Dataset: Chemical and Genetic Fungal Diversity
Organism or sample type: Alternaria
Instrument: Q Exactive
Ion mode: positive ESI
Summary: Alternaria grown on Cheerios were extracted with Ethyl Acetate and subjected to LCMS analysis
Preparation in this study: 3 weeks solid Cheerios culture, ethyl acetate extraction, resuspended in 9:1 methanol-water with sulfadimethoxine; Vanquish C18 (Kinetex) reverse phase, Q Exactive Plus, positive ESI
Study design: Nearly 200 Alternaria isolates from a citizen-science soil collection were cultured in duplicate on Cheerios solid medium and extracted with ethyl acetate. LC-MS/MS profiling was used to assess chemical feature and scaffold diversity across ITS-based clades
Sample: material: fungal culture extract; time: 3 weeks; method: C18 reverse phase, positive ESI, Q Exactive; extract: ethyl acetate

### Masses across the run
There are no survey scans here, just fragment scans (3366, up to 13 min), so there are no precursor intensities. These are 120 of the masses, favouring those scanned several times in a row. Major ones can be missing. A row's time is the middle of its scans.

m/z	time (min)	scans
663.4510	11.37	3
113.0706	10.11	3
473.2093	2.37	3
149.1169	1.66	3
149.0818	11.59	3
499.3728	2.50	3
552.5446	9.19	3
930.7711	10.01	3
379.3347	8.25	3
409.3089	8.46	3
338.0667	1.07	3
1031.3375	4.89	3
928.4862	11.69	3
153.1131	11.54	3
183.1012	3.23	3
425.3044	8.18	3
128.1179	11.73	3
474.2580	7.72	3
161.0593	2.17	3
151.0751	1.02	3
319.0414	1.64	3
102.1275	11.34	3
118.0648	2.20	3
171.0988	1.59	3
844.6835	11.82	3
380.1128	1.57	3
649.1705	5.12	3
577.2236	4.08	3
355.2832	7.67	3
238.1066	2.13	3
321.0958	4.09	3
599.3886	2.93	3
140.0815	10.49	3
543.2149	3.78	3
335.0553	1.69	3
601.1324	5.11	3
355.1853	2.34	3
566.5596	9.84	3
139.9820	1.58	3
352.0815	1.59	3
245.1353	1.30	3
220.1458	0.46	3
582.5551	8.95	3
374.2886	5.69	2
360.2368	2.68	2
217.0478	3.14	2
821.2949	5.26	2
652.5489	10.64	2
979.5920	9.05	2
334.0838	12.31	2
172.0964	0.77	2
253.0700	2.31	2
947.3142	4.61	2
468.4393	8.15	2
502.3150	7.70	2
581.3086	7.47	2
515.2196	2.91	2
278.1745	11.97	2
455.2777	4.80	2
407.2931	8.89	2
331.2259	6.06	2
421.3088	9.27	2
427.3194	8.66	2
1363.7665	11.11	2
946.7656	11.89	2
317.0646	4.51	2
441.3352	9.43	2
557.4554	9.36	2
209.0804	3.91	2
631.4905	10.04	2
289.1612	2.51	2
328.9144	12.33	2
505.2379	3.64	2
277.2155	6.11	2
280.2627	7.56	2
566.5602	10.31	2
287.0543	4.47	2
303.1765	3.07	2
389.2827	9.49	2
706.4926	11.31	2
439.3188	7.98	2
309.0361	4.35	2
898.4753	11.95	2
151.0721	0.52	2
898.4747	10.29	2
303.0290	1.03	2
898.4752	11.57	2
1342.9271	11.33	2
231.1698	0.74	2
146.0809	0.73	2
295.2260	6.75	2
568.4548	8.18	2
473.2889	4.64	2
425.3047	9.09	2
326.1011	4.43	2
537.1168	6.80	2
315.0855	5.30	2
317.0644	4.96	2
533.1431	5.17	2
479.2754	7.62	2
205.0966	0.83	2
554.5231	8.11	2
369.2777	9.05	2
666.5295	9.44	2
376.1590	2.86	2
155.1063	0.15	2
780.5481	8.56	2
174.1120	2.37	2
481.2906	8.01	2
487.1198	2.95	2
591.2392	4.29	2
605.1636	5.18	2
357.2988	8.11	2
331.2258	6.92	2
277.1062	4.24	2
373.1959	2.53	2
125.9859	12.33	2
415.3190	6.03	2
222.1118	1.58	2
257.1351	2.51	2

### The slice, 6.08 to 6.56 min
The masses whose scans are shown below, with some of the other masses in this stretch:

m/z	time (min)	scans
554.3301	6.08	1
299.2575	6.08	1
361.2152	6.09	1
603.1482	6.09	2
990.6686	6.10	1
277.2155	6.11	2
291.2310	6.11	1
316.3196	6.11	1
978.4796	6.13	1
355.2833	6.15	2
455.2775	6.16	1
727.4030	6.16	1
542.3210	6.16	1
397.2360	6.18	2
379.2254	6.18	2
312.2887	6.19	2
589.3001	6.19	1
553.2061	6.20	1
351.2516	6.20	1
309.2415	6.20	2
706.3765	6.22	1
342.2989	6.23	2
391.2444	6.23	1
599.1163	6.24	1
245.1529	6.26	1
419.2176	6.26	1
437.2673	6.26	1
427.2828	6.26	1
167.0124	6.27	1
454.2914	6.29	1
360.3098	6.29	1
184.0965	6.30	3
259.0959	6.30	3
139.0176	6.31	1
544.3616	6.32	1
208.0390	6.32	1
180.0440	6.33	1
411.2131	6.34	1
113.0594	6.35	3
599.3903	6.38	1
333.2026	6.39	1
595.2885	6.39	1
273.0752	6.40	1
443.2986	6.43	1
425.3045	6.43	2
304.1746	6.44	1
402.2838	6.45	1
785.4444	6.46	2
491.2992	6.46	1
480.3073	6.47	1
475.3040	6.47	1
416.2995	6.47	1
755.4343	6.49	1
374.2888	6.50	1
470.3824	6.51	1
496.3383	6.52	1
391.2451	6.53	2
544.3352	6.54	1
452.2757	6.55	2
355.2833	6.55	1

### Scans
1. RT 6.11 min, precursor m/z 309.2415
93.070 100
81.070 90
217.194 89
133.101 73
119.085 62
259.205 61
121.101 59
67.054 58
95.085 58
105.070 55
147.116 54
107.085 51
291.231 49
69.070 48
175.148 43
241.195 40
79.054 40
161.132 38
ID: The ion is C19H33O3+.
Peaks: 291.231 C19H31O2+; 259.205 C18H27O+; 241.195 C18H25+; 217.194 C16H25+; 175.148 C13H19+; 161.132 C12H17+; 147.116 C11H15+; 133.101 C10H13+; 121.101 C9H13+; 119.085 C9H11+; 107.085 C8H11+; 105.070 C8H9+; 95.085 C7H11+; 93.070 C7H9+; 81.070 C6H9+; 79.054 C6H7+; 69.070 C5H9+; 67.054 C5H7+

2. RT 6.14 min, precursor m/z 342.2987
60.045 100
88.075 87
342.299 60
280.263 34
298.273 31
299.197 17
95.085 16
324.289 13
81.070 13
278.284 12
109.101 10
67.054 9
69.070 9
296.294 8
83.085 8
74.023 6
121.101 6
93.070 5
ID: Ion formula probably C20H40NO3+.
Peaks: 342.299 C20H40NO3+ (precursor); 324.289 C20H38NO2+; 298.273 C18H36NO2+; 296.294 C19H38NO+; 280.263 C18H34NO+; 278.284 C19H36N+; 121.101 C9H13+; 109.101 C8H13+; 95.085 C7H11+; 93.070 C7H9+; 88.075 C4H10NO+; 83.085 C6H11+; 81.070 C6H9+; 74.023 C2H4NO2+; 69.070 C5H9+; 67.054 C5H7+; 60.045 C2H6NO+

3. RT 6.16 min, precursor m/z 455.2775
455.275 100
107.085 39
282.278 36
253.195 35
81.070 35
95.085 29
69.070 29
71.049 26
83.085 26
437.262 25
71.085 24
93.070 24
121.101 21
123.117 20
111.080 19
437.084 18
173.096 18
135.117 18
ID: Small ions: 135.117 C10H15+, 123.117 C9H15+, 121.101 C9H13+, 111.080 C7H11O+, 107.085 C8H11+, 95.085 C7H11+, 93.070 C7H9+, 83.085 C6H11+, 81.070 C6H9+, 71.085 C5H11+, 71.049 C4H7O+, 69.070 C5H9+. No formula scored well. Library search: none.

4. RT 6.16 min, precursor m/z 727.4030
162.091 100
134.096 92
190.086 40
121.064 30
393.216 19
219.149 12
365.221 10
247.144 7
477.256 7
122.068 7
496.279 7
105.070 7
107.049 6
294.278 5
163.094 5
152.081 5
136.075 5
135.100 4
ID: Small ions: 134.096 C9H12N+, 121.064 C8H9O+, 107.049 C7H7O+, 105.070 C8H9+. No formula scored well. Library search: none.

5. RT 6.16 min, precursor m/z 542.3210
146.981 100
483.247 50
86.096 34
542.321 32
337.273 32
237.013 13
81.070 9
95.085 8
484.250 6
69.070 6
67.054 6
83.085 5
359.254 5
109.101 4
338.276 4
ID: Likely formula C26H50NO7P ([M+Na]+, ion C26H50NNaO7P+).
Peaks: 542.321 C26H50NNaO7P+ (precursor); 483.247 C23H41NaO7P+; 359.254 C21H36NaO3+; 337.273 C21H37O3+; 237.013 C5H11NaO7P+; 146.981 C2H5NaO4P+; 109.101 C8H13+; 95.085 C7H11+; 86.096 C5H12N+; 83.085 C6H11+; 81.070 C6H9+; 69.070 C5H9+; 67.054 C5H7+

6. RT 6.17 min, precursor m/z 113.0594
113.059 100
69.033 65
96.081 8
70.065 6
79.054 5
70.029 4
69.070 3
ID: Tentatively (Hydroxyethyl)methacrylate, C=C(C)C(=O)OCCO (C6H10O3, [M+H-H2O]+).
Structure candidates for C6H10O3 [M+H-H2O]+, most likely first: (Hydroxyethyl)methacrylate, C=C(C)C(=O)OCCO, p=67%; not listed, p=33%
Peaks: 113.059 C6H9O2+ (precursor); 69.070 C5H9+; 69.033 C4H5O+

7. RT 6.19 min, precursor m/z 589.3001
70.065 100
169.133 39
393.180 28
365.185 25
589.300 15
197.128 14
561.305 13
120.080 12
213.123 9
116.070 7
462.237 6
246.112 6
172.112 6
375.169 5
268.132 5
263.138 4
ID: Likely formula C33H40N4O6 ([M+H]+, ion C33H41N4O6+). Class: Peptidomimetics.
Structure candidates for C33H40N4O6 [M+H]+, most likely first: CC(C)C1NC(=O)C2CCCN2C(=O)C(Cc2ccccc2)NC(=O)C(Cc2ccccc2)OC(=O)C2CCCN2C1=O (in silico), p=21%; not listed, p=79%
Peaks: 589.300 C33H41N4O6+ (precursor); 561.305 C32H41N4O5+; 462.237 C27H32N3O4+; 393.180 C23H25N2O4+; 375.169 C23H23N2O3+; 365.185 C22H25N2O3+; 268.132 C17H18NO2+; 263.138 C14H19N2O3+; 246.112 C14H16NO3+; 213.123 C10H17N2O3+; 197.128 C10H17N2O2+; 172.112 C12H14N+; 169.133 C9H17N2O+; 120.080 C8H10N+; 116.070 C5H10NO2+; 70.065 C4H8N+

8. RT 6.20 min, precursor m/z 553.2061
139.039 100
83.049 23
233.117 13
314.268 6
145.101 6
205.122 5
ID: Likely formula C30H32O10 ([M+H]+, ion C30H33O10+). A better scan would help confirm this.
Peaks: 233.117 C14H17O3+; 205.122 C13H17O2+; 145.101 C11H13+; 139.039 C7H7O3+; 83.049 C5H7O+

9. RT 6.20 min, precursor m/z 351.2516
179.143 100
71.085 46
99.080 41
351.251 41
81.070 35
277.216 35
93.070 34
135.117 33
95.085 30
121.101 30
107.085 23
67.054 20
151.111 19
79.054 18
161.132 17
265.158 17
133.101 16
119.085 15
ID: The ion is C21H35O4+.
Peaks: 351.251 C21H35O4+ (precursor); 277.216 C18H29O2+; 179.143 C12H19O+; 161.132 C12H17+; 151.111 C10H15O+; 135.117 C10H15+; 133.101 C10H13+; 121.101 C9H13+; 119.085 C9H11+; 107.085 C8H11+; 99.080 C6H11O+; 95.085 C7H11+; 93.070 C7H9+; 81.070 C6H9+; 79.054 C6H7+; 71.085 C5H11+; 67.054 C5H7+

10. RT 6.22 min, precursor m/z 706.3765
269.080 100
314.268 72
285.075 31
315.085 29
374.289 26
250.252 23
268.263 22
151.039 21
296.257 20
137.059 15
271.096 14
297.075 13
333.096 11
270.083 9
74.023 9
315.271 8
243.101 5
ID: Small ions: 137.059 C8H9O2+, 74.023 C2H4NO2+. Ranked ion formulas (unconfirmed): C37H56NO12+, score 0.22. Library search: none.

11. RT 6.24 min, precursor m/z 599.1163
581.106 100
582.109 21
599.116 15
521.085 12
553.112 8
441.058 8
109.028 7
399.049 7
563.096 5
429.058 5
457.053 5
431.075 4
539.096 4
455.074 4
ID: Likely formula C32H22O12 ([M+H]+, ion C32H23O12+).
Peaks: 599.116 C32H23O12+ (precursor); 581.106 C32H21O11+; 563.096 C32H19O10+; 553.112 C31H21O10+; 539.096 C30H19O10+; 521.085 C30H17O9+; 457.053 C25H13O9+; 455.074 C26H15O8+; 441.058 C25H13O8+; 431.075 C24H15O8+; 109.028 C6H5O2+

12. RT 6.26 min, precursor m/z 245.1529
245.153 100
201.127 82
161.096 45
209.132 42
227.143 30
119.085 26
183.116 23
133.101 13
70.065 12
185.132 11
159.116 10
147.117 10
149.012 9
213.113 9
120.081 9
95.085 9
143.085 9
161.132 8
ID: Level 4: C16H21O2+.
Peaks: 245.153 C16H21O2+ (precursor); 227.143 C16H19O+; 209.132 C16H17+; 201.127 C14H17O+; 185.132 C14H17+; 183.116 C14H15+; 161.132 C12H17+; 161.096 C11H13O+; 159.116 C12H15+; 147.117 C11H15+; 143.085 C11H11+; 133.101 C10H13+; 119.085 C9H11+; 95.085 C7H11+

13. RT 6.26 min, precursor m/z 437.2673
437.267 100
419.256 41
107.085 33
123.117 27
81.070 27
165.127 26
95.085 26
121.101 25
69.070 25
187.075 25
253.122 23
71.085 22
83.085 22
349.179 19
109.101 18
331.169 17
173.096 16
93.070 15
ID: The ion is C28H37O4+.
Peaks: 437.267 C28H37O4+ (precursor); 419.256 C28H35O3+; 349.179 C23H25O3+; 253.122 C17H17O2+; 187.075 C12H11O2+; 173.096 C12H13O+; 165.127 C11H17O+; 123.117 C9H15+; 121.101 C9H13+; 109.101 C8H13+; 107.085 C8H11+; 95.085 C7H11+; 93.070 C7H9+; 83.085 C6H11+; 81.070 C6H9+; 71.085 C5H11+; 69.070 C5H9+

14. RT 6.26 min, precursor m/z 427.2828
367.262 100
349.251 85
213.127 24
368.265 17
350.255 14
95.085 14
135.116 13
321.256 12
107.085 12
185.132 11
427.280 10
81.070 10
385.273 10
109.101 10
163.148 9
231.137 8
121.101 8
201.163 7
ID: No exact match. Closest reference: 1-Naphthalenepentanoic acid, decahydro-5-(methoxycarbonyl)-beta,5,8a-trimethyl-2-methylene-, C=C1CCC2C(C)(C(=O)OC)CCCC2(C)C1CCC(C)CC(=O)O ([M+H]+ 351.2530), shifted by +76.0313 (+C6H4). Ion C27H39O4+, neutral C27H38O4. Treat the relationship as a lead only.
Peaks: 427.280 C27H39O4+ (precursor); 367.262 C25H35O2+; 349.251 C25H33O+; 321.256 C24H33+; 185.132 C14H17+; 163.148 C12H19+; 135.116 C10H15+; 121.101 C9H13+; 109.101 C8H13+; 107.085 C8H11+; 95.085 C7H11+; 81.070 C6H9+

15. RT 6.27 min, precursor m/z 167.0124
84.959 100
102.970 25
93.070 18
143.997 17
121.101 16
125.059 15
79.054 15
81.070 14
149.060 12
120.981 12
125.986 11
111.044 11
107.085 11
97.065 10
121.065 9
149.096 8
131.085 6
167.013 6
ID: Reads as calcium adduct ion (CaC5H7N2O2+). A better scan would help confirm this.

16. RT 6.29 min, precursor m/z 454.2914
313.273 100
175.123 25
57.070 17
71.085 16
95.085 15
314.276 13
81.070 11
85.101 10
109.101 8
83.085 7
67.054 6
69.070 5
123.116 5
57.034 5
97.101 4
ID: lysophosphatidylethanolamine; LPE 16:0; C21H44NO7P; [M+H]+.
Peaks: 313.273 C19H37O3+; 123.116 C9H15+; 109.101 C8H13+; 97.101 C7H13+; 95.085 C7H11+; 85.101 C6H13+; 83.085 C6H11+; 81.070 C6H9+; 71.085 C5H11+; 69.070 C5H9+; 67.054 C5H7+; 57.070 C4H9+; 57.034 C3H5O+

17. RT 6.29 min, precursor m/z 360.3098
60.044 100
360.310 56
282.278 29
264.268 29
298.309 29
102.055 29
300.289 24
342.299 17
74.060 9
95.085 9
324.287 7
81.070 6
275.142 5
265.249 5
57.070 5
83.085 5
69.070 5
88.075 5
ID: Tentative: Cer 20:0;O3 (C20H41NO4, [M+H]+). Belongs to ceramide.
Peaks: 360.310 C20H42NO4+ (precursor); 342.299 C20H40NO3+; 300.289 C18H38NO2+; 282.278 C18H36NO+; 264.268 C18H34N+; 102.055 C4H8NO2+; 95.085 C7H11+; 83.085 C6H11+; 81.070 C6H9+; 74.060 C3H8NO+; 69.070 C5H9+; 60.044 C2H6NO+; 57.070 C4H9+

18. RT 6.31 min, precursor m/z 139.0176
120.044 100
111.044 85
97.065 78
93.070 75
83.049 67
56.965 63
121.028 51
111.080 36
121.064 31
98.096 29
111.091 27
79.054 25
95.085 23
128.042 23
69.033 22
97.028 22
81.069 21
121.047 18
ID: Reads as calcium adduct ion (CaC4H7N2O+). A better scan would help confirm this.

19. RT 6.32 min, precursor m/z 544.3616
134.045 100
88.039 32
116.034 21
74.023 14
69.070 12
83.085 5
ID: Ion formula probably C32H50NO6+. This ion alone may not settle the call.
Peaks: 134.045 C4H8NO4+; 116.034 C4H6NO3+; 88.039 C3H6NO2+; 83.085 C6H11+; 74.023 C2H4NO2+; 69.070 C5H9+

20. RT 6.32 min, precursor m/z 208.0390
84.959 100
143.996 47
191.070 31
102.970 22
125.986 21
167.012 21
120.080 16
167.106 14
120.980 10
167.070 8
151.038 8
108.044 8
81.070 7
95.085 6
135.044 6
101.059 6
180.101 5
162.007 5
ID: Reads as calcium adduct ion (CaC7H10N3O2+). A better scan would help confirm this.

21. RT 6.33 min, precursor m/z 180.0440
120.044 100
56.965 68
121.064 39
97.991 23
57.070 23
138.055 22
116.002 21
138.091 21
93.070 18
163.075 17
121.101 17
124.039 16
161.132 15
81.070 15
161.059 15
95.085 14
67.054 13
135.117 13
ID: Small ions: 67.054 C5H7+, 57.070 C4H9+. No formula scored well. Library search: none.

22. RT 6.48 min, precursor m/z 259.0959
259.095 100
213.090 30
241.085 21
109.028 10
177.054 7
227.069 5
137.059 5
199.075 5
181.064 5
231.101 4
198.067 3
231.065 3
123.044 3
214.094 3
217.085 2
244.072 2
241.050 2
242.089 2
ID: Likely formula C15H14O4 ([M+H]+, ion C15H15O4+).
Peaks: 259.095 C15H15O4+ (precursor); 241.085 C15H13O3+; 231.101 C14H15O3+; 231.065 C13H11O4+; 227.069 C14H11O3+; 217.085 C13H13O3+; 213.090 C14H13O2+; 199.075 C13H11O2+; 198.067 C13H10O2+•; 181.064 C13H9O+; 177.054 C10H9O3+; 137.059 C8H9O2+; 123.044 C7H7O2+; 109.028 C6H5O2+

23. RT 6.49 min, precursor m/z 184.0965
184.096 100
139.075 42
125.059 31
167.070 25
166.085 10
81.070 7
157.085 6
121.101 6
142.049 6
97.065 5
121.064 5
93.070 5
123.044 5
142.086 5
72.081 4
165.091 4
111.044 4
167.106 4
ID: Likely formula C9H13NO3 ([M+H]+, ion C9H14NO3+).
Structure candidates for C9H13NO3 [M+H]+, most likely first: 3-Aipta, CC(=O)C1=C(O)C(C(C)C)NC1=O, p=20%; not listed, p=80%
Peaks: 184.096 C9H14NO3+ (precursor); 167.070 C9H11O3+; 166.085 C9H12NO2+; 157.085 C8H13O3+; 142.086 C7H12NO2+; 142.049 C6H8NO3+; 139.075 C8H11O2+; 125.059 C7H9O2+; 123.044 C7H7O2+; 121.064 C8H9O+; 111.044 C6H7O2+; 97.065 C6H9O+; 93.070 C7H9+; 81.070 C6H9+; 72.081 C4H10N+

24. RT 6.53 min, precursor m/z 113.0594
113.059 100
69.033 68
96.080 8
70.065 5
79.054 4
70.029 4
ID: The ion is C6H9O2+.
Structure candidates for C6H10O3 [M+H-H2O]+, most likely first: (Hydroxyethyl)methacrylate, C=C(C)C(=O)OCCO, p=39%; not listed, p=61%
Peaks: 113.059 C6H9O2+ (precursor); 69.033 C4H5O+

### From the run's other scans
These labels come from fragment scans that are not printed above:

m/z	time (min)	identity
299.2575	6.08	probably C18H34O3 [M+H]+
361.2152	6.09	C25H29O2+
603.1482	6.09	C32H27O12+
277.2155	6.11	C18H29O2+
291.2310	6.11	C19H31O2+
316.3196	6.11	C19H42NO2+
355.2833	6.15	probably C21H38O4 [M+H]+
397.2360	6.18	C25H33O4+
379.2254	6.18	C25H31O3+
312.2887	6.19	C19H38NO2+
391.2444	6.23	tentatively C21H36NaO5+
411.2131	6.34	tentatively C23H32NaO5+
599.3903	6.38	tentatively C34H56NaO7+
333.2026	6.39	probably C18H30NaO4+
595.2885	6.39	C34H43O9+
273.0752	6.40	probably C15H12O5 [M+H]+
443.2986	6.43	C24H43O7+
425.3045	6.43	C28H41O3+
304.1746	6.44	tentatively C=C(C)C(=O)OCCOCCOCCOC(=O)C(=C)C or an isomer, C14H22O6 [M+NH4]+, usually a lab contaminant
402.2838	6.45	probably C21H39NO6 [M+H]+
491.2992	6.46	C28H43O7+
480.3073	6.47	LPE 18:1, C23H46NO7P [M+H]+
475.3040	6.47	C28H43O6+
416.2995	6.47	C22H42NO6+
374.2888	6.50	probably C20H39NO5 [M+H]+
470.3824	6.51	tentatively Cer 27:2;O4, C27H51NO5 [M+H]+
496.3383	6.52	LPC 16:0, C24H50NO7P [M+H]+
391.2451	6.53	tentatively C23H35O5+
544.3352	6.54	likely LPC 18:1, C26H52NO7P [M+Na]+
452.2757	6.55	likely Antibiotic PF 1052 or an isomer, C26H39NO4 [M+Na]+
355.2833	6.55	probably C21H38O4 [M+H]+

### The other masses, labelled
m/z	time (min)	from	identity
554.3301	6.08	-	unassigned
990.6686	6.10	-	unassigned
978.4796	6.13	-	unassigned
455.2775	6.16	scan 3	unassigned
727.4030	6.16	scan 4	unassigned
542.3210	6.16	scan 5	probably C26H50NO7P [M+Na]+
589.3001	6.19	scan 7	probably C33H40N4O6 [M+H]+
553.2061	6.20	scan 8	probably C30H32O10 [M+H]+
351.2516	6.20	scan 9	C21H35O4+
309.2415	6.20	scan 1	C19H33O3+
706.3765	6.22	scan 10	unassigned
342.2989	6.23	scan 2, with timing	probably [M+H-H2O]+ of the molecule that gives 360.3098 (tentatively Cer 20:0;O3 or an isomer)
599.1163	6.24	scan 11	probably C32H22O12 [M+H]+
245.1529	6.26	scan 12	C16H21O2+
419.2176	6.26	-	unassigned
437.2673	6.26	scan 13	C28H37O4+
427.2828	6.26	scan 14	probably C27H38O4 [M+H]+
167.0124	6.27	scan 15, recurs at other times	probably a calcium adduct ion (perhaps background, or a peak's tail)
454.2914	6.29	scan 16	LPE 16:0, C21H44NO7P [M+H]+
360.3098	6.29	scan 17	tentatively Cer 20:0;O3 or an isomer, C20H41NO4 [M+H]+
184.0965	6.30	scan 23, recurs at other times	probably C9H13NO3 [M+H]+ (perhaps background, or a peak's tail)
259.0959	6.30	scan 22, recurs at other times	probably C15H14O4 [M+H]+ (perhaps background, or a peak's tail)
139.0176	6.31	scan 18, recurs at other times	probably a calcium adduct ion (perhaps background, or a peak's tail)
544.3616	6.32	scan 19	tentatively C32H50NO6+
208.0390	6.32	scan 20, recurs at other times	probably a calcium adduct ion (perhaps background, or a peak's tail)
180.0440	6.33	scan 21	unassigned
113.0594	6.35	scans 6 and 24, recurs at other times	tentatively (Hydroxyethyl)methacrylate, C6H10O3 [M+H-H2O]+, usually a lab contaminant (perhaps background, or a peak's tail)
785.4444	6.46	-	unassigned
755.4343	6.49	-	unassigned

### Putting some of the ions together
- At 6.29 min, 2 masses probably come from one molecule, tentatively Cer 20:0;O3 or an isomer (C20H41NO4): 360.3098 [M+H]+ and 342.2989 [M+H-H2O]+.